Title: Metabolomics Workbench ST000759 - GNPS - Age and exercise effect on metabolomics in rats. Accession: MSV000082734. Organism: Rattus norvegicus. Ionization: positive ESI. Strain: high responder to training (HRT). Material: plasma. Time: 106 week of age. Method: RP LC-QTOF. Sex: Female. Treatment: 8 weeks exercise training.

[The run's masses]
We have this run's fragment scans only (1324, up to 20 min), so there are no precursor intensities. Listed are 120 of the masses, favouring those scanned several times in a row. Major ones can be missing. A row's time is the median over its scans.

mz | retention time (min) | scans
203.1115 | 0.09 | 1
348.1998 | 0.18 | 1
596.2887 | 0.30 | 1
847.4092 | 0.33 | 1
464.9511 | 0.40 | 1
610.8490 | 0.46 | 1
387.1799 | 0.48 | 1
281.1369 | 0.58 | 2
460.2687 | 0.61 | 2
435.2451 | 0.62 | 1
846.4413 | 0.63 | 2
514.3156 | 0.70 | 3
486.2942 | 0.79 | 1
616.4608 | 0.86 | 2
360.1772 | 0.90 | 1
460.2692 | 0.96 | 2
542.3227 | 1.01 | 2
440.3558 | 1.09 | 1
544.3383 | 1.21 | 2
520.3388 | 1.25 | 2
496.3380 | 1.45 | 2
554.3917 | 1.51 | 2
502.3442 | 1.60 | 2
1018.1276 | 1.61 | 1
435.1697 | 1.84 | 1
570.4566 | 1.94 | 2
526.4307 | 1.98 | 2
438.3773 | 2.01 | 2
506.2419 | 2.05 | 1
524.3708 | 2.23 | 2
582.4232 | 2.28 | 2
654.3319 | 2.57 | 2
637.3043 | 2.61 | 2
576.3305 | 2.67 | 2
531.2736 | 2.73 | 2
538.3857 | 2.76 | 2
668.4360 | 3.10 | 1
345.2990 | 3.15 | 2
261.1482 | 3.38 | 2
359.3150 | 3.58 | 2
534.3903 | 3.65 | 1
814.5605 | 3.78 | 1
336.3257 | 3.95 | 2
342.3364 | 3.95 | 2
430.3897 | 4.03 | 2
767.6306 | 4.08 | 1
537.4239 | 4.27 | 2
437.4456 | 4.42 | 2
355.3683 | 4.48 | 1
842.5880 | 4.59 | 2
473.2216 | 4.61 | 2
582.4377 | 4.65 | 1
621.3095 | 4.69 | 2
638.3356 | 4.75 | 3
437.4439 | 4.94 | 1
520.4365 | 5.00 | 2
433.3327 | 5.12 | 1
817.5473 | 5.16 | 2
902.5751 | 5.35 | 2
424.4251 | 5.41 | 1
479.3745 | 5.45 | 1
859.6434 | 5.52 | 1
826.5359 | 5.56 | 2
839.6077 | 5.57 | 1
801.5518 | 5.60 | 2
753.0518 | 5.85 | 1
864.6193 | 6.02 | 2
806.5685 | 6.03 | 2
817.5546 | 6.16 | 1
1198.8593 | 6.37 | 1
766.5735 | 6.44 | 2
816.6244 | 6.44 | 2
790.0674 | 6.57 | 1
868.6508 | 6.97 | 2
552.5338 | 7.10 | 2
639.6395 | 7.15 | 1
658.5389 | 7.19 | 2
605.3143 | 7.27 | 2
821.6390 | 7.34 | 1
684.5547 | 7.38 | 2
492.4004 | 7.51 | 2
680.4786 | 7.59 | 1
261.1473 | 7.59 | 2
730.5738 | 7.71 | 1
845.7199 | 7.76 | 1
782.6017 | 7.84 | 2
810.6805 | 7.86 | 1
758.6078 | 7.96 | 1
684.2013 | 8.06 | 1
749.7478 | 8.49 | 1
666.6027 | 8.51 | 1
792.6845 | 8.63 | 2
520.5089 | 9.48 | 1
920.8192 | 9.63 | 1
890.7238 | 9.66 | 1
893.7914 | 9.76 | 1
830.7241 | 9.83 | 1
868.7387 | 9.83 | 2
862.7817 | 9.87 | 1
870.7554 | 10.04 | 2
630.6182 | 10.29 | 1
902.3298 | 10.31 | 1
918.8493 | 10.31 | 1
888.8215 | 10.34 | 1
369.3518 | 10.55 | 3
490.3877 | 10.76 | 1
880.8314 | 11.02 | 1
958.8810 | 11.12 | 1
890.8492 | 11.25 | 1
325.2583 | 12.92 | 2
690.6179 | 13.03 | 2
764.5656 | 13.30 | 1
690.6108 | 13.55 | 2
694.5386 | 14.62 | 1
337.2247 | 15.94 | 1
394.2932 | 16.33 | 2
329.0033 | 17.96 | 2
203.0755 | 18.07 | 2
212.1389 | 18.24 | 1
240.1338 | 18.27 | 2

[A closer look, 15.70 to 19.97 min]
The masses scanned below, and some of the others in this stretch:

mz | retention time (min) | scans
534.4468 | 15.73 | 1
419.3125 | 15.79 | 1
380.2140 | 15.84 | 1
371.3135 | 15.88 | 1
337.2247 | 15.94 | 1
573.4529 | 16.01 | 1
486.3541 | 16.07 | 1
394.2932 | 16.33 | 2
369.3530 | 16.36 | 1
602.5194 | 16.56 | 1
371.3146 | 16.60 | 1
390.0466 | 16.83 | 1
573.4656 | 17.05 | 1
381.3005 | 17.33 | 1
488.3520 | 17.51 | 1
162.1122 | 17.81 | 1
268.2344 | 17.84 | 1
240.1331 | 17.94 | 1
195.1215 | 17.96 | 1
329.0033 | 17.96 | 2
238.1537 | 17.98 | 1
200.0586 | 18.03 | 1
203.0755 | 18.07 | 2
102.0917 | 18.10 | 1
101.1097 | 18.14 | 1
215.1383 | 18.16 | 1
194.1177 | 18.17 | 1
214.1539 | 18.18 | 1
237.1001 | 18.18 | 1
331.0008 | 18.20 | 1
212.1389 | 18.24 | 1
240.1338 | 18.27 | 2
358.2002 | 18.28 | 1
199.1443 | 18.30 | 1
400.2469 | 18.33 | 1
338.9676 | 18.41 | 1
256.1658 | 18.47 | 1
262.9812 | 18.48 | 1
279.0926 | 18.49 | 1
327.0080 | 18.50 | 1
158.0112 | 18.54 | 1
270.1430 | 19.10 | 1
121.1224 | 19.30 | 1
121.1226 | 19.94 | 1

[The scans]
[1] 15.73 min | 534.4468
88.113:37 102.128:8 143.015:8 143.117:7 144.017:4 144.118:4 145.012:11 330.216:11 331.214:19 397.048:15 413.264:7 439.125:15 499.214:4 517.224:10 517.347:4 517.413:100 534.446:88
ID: Fragments with one fitting formula: 102.128 C6H16N+, 88.113 C5H14N+.

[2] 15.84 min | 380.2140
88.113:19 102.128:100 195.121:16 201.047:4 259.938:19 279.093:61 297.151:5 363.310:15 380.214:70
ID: Fragments with one fitting formula: 102.128 C6H16N+, 88.113 C5H14N+.

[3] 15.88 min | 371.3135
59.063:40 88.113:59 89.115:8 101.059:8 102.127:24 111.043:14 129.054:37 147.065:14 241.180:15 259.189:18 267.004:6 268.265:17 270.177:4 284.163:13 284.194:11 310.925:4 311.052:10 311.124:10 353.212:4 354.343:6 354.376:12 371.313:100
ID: Fragments with one fitting formula: 102.127 C6H16N+, 88.113 C5H14N+.

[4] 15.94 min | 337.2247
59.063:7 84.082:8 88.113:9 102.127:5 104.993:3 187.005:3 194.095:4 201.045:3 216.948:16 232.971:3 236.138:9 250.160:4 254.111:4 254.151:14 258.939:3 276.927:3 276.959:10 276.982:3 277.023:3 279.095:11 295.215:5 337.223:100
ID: Losses from the precursor: C2H2O to 295.215. Fragments with one fitting formula: 102.127 C6H16N+, 84.082 C5H10N+. Possible markers: 84.082 (lysine or pipecolate immonium).

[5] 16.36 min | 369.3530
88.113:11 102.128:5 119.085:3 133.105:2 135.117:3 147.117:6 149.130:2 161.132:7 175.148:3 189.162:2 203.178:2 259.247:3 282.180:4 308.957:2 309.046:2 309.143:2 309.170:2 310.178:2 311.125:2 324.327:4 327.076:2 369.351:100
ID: Ion formula probably C27H45+. This spectrum alone may not be enough to confirm it.

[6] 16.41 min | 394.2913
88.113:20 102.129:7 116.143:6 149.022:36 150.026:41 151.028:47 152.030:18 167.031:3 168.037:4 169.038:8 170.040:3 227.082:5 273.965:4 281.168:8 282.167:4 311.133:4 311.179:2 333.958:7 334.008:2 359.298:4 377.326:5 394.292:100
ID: Fragments with one fitting formula: 116.143 C7H18N+, 102.129 C6H16N+, 88.113 C5H14N+.

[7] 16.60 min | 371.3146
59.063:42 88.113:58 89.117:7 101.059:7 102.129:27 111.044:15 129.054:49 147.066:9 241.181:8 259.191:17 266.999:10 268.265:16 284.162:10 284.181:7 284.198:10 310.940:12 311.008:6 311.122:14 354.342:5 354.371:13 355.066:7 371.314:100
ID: Ion formula probably C22H43O4+.

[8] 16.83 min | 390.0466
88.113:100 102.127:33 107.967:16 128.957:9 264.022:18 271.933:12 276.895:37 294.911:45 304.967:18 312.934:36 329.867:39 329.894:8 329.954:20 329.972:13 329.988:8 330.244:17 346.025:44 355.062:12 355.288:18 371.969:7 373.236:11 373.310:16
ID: Fragments with one fitting formula: 102.127 C6H16N+, 88.113 C5H14N+.

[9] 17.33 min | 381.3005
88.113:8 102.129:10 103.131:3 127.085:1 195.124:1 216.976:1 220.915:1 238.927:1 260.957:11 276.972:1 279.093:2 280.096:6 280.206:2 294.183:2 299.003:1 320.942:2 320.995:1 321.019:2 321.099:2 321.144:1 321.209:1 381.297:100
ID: Fragments with one fitting formula: 102.129 C6H16N+, 88.113 C5H14N+.

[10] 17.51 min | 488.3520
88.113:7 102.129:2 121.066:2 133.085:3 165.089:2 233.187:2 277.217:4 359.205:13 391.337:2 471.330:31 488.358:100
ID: Fragments with one fitting formula: 121.066 C8H9O+, 102.129 C6H16N+, 88.113 C5H14N+.

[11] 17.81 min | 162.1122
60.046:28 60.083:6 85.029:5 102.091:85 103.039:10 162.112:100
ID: Ion formula probably C7H16NO3+. This spectrum alone may not be enough to confirm it. (p = 0.83).
Assigned peaks: m/z 102.091 C5H12NO+; m/z 103.039 C4H7O3+; m/z 162.112 C7H16NO3+ precursor

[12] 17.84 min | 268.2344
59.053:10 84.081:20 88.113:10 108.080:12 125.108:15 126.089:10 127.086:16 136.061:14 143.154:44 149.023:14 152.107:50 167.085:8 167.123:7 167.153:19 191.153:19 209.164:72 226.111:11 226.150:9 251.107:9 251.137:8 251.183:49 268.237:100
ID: Fragments with one fitting formula: 143.154 C8H19N2+.

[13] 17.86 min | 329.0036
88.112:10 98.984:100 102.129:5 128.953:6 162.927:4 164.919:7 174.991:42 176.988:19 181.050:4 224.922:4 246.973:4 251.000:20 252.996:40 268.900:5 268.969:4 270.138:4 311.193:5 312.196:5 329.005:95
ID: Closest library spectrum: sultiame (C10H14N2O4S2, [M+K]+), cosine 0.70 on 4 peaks; too weak to name it. Fragments with one fitting formula: 88.112 C5H14N+.

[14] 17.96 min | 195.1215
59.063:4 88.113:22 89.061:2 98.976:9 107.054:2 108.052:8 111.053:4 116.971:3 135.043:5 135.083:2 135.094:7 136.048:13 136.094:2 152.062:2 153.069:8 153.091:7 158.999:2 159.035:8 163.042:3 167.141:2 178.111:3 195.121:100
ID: Losses from the precursor: C3H9N to 136.048. Fragments with one fitting formula: 88.113 C5H14N+.

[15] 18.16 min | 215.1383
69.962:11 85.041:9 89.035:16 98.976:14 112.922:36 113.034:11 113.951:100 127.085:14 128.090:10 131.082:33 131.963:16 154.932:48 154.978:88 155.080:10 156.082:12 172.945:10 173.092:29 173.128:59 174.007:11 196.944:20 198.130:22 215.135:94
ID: Losses from the precursor: C2H2O to 173.128, C3H6 to 173.092. Fragments with one fitting formula: 113.034 C4H5N2O2+.

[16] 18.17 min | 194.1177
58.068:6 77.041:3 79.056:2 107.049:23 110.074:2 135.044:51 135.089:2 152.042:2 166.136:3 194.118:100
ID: Tentatively (4-carboxyphenyl)methyl-trimethylazanium, C[N+](C)(C)Cc1ccc(C(=O)O)cc1 (C11H16NO2, [M]+). (p = 0.55).
Assigned peaks: m/z 107.049 C7H7O+; m/z 135.044 C8H7O2+; m/z 194.118 C11H16NO2+ precursor
Chance of each structure for C11H16NO2 [M]+: 0.55 (4-carboxyphenyl)methyl-trimethylazanium, C[N+](C)(C)Cc1ccc(C(=O)O)cc1; 0.06 (3-carboxyphenyl)methyl-trimethylazanium, C[N+](C)(C)Cc1cccc(C(=O)O)c1; 0.39 something else

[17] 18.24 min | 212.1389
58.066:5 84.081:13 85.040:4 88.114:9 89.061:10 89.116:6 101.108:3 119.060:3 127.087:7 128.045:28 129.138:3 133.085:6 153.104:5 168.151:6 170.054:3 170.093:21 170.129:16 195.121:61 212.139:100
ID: Losses from the precursor: C2H2O to 170.129, C3H6 to 170.093. Fragments with one fitting formula: 85.040 C3H5N2O+, 84.081 C5H10N+. Possible markers: 84.081 (lysine or pipecolate immonium).

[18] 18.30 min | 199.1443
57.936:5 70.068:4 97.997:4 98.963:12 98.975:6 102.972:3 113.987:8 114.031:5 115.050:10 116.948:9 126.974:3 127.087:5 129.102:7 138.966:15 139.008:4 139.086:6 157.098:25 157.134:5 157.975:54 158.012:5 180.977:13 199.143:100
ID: Losses from the precursor: C2H2O to 157.134, C3H6 to 157.098. Fragments with one fitting formula: 115.050 C4H7N2O2+.

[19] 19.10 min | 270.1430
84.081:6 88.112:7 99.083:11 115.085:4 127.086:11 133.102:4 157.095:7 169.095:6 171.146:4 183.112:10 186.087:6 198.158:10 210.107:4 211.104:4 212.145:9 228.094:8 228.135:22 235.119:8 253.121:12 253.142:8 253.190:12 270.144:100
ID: Fragments with one fitting formula: 88.112 C5H14N+, 84.081 C5H10N+. Possible markers: 84.081 (lysine or pipecolate immonium).

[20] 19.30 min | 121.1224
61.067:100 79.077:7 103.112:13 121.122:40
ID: Ion formula probably C6H17O2+. Some main peaks are unassigned, so the spectrum may be mixed.

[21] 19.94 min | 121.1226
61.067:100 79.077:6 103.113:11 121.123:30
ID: Ion formula probably C6H17O2+. Some main peaks are unassigned, so the spectrum may be mixed.

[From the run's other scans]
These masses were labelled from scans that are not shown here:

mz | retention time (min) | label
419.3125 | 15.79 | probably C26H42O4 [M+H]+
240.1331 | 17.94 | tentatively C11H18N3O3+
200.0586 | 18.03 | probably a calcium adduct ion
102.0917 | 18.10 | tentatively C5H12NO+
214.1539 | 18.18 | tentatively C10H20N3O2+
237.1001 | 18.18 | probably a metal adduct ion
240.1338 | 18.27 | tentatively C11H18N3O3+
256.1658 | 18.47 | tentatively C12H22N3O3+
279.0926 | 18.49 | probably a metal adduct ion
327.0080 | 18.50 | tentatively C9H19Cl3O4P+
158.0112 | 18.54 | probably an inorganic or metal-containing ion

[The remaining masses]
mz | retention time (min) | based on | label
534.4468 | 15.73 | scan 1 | unknown
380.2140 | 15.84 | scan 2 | unknown
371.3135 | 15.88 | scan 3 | unknown
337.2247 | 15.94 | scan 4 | unknown
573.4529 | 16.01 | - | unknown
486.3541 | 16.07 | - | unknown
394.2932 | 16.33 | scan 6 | unknown
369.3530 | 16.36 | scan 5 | tentatively C27H45+
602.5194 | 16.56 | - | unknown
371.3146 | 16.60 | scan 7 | tentatively C22H43O4+
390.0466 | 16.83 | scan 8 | unknown
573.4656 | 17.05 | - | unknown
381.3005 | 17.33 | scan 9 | unknown
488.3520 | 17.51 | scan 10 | unknown
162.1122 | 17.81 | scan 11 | tentatively C7H16NO3+
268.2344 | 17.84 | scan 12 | unknown
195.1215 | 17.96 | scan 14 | unknown
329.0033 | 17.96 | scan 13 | unknown
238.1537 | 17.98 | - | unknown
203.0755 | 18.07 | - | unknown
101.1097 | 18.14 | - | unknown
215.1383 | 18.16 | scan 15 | unknown
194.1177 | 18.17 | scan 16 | tentatively (4-carboxyphenyl)methyl-trimethylazanium, C11H16NO2 [M]+, usually a lab contaminant
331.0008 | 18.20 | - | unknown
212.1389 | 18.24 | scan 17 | unknown
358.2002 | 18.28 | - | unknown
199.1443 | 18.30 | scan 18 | unknown
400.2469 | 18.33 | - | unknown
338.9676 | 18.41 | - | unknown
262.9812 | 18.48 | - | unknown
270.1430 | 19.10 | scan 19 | unknown
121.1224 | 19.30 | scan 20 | tentatively C6H17O2+ (the spectrum may be mixed)
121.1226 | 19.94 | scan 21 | tentatively C6H17O2+ (the spectrum may be mixed)